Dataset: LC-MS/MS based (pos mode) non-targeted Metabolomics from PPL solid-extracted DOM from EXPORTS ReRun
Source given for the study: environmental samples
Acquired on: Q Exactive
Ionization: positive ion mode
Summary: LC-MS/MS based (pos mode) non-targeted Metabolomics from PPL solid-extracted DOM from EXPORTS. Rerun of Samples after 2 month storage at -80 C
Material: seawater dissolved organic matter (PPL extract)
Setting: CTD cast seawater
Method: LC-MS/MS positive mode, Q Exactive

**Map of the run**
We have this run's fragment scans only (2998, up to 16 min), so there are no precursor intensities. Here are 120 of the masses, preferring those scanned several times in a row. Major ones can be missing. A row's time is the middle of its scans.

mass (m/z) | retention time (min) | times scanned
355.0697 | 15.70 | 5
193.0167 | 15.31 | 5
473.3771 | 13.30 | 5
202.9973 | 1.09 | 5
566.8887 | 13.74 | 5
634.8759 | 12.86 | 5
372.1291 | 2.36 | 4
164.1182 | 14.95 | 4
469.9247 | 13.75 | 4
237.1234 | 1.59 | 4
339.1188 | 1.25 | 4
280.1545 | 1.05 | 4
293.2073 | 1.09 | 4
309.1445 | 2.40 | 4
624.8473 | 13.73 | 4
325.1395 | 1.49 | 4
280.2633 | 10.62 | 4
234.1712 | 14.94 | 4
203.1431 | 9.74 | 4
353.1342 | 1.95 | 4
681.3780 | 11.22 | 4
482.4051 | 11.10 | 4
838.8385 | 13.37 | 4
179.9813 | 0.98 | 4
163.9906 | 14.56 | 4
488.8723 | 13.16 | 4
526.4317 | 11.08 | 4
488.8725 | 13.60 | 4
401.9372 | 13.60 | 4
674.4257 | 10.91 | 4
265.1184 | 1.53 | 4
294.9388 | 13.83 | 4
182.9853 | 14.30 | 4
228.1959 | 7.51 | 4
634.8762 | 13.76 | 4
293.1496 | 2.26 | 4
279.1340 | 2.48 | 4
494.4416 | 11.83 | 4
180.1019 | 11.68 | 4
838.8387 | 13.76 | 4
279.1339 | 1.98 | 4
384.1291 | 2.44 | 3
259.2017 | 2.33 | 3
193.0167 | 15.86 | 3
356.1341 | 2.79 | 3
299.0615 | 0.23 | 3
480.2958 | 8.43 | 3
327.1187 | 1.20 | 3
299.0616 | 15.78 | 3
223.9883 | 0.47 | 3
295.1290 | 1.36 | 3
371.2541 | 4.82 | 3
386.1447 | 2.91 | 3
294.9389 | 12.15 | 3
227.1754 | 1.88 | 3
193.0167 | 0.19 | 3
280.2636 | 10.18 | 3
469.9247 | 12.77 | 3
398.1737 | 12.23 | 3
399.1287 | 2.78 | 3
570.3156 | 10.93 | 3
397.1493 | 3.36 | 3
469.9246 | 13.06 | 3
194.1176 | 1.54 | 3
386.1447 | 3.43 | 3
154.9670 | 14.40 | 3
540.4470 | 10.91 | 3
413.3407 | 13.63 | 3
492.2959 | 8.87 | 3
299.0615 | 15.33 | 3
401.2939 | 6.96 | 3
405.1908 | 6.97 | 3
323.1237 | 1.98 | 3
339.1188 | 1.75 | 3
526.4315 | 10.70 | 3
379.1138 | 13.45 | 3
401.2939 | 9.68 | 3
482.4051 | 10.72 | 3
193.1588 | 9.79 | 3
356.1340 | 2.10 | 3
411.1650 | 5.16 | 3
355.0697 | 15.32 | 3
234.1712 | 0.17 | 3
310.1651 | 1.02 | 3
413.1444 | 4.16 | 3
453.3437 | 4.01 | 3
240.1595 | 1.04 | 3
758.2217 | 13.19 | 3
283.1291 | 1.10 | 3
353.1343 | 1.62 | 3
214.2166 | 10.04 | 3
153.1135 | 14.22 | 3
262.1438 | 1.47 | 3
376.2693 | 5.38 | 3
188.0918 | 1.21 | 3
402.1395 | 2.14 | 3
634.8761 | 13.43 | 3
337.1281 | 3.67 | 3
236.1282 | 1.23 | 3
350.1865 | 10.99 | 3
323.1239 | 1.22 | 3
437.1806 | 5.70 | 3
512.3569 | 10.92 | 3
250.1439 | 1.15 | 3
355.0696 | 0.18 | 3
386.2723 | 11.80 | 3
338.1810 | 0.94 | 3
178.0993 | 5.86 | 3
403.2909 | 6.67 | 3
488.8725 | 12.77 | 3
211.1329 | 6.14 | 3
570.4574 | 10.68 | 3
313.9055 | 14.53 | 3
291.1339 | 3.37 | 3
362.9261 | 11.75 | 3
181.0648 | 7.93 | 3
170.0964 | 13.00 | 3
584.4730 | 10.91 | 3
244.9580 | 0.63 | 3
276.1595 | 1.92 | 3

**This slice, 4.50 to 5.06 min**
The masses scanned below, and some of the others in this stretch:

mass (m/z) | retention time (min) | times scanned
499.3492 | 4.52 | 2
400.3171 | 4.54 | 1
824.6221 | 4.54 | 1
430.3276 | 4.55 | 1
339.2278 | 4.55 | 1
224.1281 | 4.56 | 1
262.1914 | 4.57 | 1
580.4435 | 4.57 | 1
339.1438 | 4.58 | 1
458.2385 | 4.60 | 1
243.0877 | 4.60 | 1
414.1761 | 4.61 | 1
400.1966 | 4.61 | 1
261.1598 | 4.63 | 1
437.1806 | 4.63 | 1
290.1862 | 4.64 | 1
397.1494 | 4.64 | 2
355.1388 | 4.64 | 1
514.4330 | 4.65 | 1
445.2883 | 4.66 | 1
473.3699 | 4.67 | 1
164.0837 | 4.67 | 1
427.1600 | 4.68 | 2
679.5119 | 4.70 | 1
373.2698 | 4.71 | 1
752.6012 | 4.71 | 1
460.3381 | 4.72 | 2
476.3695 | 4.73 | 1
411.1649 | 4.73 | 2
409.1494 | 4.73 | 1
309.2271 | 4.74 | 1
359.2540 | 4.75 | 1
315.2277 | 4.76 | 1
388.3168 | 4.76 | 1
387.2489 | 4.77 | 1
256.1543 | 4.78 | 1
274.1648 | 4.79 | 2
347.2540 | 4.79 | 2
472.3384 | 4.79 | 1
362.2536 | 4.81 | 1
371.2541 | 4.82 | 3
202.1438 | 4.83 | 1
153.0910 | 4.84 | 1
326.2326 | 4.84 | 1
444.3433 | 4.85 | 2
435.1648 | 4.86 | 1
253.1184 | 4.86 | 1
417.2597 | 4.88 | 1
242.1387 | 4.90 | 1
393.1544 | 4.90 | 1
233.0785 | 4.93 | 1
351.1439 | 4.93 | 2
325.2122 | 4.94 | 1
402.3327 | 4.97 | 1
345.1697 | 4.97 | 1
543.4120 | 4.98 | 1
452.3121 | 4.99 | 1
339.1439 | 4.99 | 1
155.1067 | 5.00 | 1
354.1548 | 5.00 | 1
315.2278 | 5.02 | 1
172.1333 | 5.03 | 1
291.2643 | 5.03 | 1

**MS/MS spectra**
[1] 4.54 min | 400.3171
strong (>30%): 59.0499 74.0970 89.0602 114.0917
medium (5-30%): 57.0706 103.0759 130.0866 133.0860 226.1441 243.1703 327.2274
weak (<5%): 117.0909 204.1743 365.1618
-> Likely formula C21H41N3O4 ([M+H]+, ion C21H42N3O4+). This scan alone may not settle the call.

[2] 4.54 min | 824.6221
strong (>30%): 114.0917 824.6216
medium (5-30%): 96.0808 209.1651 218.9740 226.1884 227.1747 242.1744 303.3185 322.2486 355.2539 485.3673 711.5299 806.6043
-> Best ion formula, uncertain: C43H82N7O8+.
Chance of each structure for C43H81N7O8 [M+H]+:
  0.10 COC(=O)CCCCCNC(=O)CCCCCNC(=O)CCCCCNC(=O)CCCCCNC(=O)CCCCCNC(=O)CCCCCNC(=O)CCCCCN (in silico)
  0.90 not listed

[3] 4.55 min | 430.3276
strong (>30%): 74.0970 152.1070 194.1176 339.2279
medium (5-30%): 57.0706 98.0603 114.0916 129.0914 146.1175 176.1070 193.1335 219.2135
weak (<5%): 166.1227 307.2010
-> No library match. Formula candidates: C22H44N3O5+, score 0.18. By mass alone: 152.1070 C9H14NO+, 129.0914 C7H13O2+, 114.0916 C6H12NO+, 98.0603 C5H8NO+, 74.0970 C4H12N+.

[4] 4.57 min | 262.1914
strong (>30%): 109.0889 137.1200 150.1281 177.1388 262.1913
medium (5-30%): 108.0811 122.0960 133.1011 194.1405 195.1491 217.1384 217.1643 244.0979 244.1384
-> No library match. Formula candidates: C15H24N3O+, score 0.57. Top candidate: [M+H]+ of C15H23N3O. By mass alone: 150.1281 C10H16N+, 108.0811 C7H10N+.

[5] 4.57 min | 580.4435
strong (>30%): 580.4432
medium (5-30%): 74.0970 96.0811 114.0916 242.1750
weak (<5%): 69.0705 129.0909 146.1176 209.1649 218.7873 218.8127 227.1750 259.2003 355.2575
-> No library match. No confident formula. By mass alone: 146.1176 C7H16NO2+, 114.0916 C6H12NO+, 96.0811 C6H10N+, 74.0970 C4H12N+, 69.0705 C5H9+.

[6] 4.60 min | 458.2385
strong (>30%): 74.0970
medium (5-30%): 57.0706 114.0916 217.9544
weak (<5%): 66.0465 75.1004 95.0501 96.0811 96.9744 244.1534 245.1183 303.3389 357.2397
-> Best ion formula, uncertain: C22H36NO9+. Another ion of the same compound would help confirm this.

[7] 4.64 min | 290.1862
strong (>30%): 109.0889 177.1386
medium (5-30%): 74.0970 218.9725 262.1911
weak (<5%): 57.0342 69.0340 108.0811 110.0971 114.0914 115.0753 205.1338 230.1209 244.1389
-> Best ion formula, uncertain: C16H24N3O2+.

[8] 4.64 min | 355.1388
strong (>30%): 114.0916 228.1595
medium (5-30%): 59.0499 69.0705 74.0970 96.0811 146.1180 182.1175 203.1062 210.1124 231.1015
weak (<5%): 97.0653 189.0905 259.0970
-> Best ion formula, uncertain: C17H23O8+. This scan alone may not settle the call. Much of the strong signal is not assigned to this ion.

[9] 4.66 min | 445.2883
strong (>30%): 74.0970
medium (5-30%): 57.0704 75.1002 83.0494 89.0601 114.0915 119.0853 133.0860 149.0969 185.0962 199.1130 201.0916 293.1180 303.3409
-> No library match. No confident formula. By mass alone: 133.0860 C6H13O3+, 114.0915 C6H12NO+, 89.0601 C4H9O2+, 74.0970 C4H12N+, 57.0704 C4H9+. Commonly read as 89.0601 (polyethylene glycol unit), though other structures fit.

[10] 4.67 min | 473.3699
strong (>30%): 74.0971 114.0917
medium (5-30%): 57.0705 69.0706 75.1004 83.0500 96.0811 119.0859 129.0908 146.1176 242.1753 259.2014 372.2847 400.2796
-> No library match. Formula candidates: C24H49N4O5+, score 0.11. By mass alone: 146.1176 C7H16NO2+, 114.0917 C6H12NO+, 74.0971 C4H12N+, 69.0706 C5H9+, 57.0705 C4H9+.

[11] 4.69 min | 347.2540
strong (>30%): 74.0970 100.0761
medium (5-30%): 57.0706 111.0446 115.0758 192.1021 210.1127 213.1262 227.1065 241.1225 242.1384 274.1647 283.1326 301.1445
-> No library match. Formula candidates: C17H35N2O5+, score 0.24. By mass alone: 115.0758 C6H11O2+, 111.0446 C6H7O2+, 100.0761 C5H10NO+, 74.0970 C4H12N+.

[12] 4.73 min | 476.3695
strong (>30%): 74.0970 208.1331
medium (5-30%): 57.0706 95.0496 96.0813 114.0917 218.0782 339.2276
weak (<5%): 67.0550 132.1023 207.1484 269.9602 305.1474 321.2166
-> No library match. No confident formula. By mass alone: 114.0917 C6H12NO+, 96.0813 C6H10N+, 95.0496 C6H7O+, 74.0970 C4H12N+.

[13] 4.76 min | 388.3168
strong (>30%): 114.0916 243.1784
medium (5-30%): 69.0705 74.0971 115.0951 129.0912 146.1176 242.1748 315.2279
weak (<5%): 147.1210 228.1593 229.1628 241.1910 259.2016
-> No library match. No confident formula. By mass alone: 146.1176 C7H16NO2+, 129.0912 C7H13O2+, 114.0916 C6H12NO+, 74.0971 C4H12N+, 69.0705 C5H9+.

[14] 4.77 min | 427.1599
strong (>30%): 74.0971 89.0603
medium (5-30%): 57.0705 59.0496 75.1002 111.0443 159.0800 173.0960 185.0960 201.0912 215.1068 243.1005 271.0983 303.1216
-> Best ion formula, uncertain: C20H27O10+. Another ion of the same compound would help confirm this. Much of the strong signal is not assigned to this ion.

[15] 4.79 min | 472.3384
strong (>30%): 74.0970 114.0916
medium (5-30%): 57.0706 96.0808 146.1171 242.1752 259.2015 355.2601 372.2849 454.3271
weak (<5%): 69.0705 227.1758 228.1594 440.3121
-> Likely formula C24H45N3O6 ([M+H]+, ion C24H46N3O6+).

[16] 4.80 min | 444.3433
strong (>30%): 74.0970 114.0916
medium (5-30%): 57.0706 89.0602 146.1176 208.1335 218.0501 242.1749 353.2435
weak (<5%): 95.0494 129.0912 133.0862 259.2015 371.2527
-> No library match. Formula candidates: C23H46N3O5+, score 0.35. By mass alone: 146.1176 C7H16NO2+, 114.0916 C6H12NO+, 89.0602 C4H9O2+, 74.0970 C4H12N+.

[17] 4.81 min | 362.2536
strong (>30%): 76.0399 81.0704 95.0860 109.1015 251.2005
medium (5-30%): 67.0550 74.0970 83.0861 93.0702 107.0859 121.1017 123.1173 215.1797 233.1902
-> Fragment formulas: 251.2005 C16H27O2+, 109.1015 C8H13+, 95.0860 C7H11+, 76.0399 C2H6NO2+. Likely formula C18H35NO6 ([M+H]+, ion C18H36NO6+).
Chance of each structure for C18H35NO6 [M+H]+:
  0.16 O=C(O)CNC(=O)CCCCCCCC(O)C(O)CCCCCCO (in silico)
  0.84 not listed

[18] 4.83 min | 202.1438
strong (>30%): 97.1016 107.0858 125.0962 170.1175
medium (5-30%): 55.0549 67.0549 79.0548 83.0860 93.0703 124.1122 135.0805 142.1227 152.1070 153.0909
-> Likely formula C10H19NO3 ([M+H]+, ion C10H20NO3+). Likely class: Fatty Acyls.
Chance of each structure for C10H19NO3 [M+H]+:
  0.42 methyl 9-amino-9-oxononanoate, COC(=O)CCCCCCCC(N)=O
  0.03 10-amino-10-oxodecanoic acid, NC(=O)CCCCCCCCC(=O)O
  0.03 8-amino-3,6-dimethyl-8-oxooctanoic acid, CC(CCC(C)CC(=O)O)CC(N)=O
  0.52 not listed

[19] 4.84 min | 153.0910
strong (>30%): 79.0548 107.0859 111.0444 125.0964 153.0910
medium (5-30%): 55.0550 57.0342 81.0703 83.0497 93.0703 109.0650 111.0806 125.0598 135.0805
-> Peaks explained: 135.0805 C9H11O+, 125.0964 C8H13O+, 111.0444 C6H7O2+, 107.0859 C8H11+, 79.0548 C6H7+, 55.0550 C4H7+. The ion is C9H13O2+. May be an in-source fragment.

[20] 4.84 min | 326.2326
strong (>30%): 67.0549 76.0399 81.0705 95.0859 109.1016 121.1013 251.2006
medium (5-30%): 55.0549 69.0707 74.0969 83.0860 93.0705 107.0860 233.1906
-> Comes out with scan 17, and together they fit one molecule, C18H35NO6, as [M+H]+ there and [M+H-2H2O]+ here. Going by this scan only: A weak lead: FA 16:2;O amide of glycine, C18H31NO4, [M+H]+.

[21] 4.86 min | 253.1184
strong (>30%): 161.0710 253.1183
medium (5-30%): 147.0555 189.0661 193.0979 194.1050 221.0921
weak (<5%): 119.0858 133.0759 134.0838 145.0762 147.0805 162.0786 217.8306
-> Likely formula C12H16N2O4 ([M+H]+, ion C12H17N2O4+).
Chance of each structure for C12H16N2O4 [M+H]+:
  0.11 methyl 3-[5-(3-methoxy-3-oxopropyl)pyrazin-2-yl]propanoate, COC(=O)CCc1cnc(CCC(=O)OC)cn1
  0.89 not listed

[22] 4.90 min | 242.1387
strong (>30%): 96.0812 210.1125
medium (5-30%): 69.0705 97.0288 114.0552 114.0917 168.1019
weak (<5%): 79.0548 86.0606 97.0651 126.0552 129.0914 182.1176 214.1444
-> The ion is C12H20NO4+.

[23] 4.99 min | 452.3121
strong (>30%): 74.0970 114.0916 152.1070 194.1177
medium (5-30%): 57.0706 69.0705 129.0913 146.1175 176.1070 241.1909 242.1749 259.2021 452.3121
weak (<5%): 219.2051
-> Likely formula C24H41N3O5 ([M+H]+, ion C24H42N3O5+).

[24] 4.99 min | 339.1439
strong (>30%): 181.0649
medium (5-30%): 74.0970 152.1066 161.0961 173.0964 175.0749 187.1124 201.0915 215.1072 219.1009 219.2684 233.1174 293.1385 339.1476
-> The ion is C17H23O7+.

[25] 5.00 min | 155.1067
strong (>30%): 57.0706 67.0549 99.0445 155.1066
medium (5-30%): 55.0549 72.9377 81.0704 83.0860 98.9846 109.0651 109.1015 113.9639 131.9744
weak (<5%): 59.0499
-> Likely formula C9H14O2 ([M+H]+, ion C9H15O2+).

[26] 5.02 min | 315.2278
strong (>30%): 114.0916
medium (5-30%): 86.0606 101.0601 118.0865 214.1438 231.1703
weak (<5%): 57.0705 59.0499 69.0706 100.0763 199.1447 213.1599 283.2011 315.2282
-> Likely formula C16H30N2O4 ([M+H]+, ion C16H31N2O4+).

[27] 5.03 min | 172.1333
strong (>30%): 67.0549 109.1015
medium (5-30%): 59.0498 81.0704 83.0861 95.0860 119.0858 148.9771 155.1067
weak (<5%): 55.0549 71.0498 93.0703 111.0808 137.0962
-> Appears at about the same time as scan 25, and together they fit one molecule, C9H14O2, as [M+H]+ there and [M+NH4]+ here. The ion is then C9H18NO2+.

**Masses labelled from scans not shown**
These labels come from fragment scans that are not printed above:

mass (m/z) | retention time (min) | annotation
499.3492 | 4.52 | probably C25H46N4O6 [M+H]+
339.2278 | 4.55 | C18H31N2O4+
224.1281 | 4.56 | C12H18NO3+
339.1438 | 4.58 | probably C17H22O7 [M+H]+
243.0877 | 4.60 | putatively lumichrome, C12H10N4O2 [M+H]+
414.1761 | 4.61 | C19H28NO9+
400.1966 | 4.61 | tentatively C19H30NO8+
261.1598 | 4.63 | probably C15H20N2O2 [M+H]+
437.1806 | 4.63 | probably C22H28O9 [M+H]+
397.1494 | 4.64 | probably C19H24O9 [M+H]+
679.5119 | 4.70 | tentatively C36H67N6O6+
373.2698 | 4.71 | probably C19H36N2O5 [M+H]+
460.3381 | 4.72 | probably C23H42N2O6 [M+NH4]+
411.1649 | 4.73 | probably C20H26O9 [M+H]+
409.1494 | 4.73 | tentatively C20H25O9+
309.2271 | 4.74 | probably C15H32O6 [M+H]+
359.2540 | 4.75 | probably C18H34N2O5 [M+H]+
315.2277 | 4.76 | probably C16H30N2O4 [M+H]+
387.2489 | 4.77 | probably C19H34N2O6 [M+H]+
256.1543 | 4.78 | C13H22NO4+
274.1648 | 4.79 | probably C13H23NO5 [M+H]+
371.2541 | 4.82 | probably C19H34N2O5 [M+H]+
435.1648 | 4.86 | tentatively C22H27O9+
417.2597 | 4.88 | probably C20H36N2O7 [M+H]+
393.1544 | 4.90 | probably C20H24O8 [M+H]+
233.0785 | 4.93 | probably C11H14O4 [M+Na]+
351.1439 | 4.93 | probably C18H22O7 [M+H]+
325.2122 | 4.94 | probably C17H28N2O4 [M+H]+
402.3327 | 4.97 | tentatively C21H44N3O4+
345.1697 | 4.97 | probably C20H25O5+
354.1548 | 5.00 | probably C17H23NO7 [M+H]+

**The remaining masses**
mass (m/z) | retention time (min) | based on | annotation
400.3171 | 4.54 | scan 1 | probably C21H41N3O4 [M+H]+
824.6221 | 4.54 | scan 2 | tentatively C43H82N7O8+
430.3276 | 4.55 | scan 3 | unknown
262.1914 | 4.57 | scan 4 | unknown
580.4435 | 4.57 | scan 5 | unknown
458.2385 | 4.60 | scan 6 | tentatively C22H36NO9+
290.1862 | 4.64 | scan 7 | tentatively C16H24N3O2+
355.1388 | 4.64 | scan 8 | tentatively C17H23O8+ (the spectrum may be mixed)
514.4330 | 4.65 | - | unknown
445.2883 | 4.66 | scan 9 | unknown
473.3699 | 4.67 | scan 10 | unknown
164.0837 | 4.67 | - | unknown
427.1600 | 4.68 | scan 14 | tentatively C20H27O10+ (the spectrum may be mixed)
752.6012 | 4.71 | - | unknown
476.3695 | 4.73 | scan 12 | unknown
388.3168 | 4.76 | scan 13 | unknown
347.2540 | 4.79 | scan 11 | unknown
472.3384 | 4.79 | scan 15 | probably C24H45N3O6 [M+H]+
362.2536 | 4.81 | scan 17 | probably C18H35NO6 [M+H]+
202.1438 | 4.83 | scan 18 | probably C10H19NO3 [M+H]+
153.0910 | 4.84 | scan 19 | C9H13O2+
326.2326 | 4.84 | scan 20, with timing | tentatively FA 16:2;O amide of glycine, C18H31NO4 [M+H]+, though it may just be [M+H-2H2O]+ of the molecule that gives 362.2536 (C18H35NO6)
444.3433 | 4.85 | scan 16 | unknown
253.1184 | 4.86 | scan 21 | probably C12H16N2O4 [M+H]+
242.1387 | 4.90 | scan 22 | C12H20NO4+
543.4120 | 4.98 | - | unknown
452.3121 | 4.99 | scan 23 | probably C24H41N3O5 [M+H]+
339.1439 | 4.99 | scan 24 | C17H23O7+
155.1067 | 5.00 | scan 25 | probably C9H14O2 [M+H]+
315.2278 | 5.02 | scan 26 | probably C16H30N2O4 [M+H]+
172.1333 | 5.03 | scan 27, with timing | probably [M+NH4]+ of the molecule that gives 155.1067 (C9H14O2)
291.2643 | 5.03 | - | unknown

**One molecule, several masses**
- At 5.00 min, 2 masses probably come from one molecule, C9H14O2: 155.1067 [M+H]+ and 172.1333 [M+NH4]+.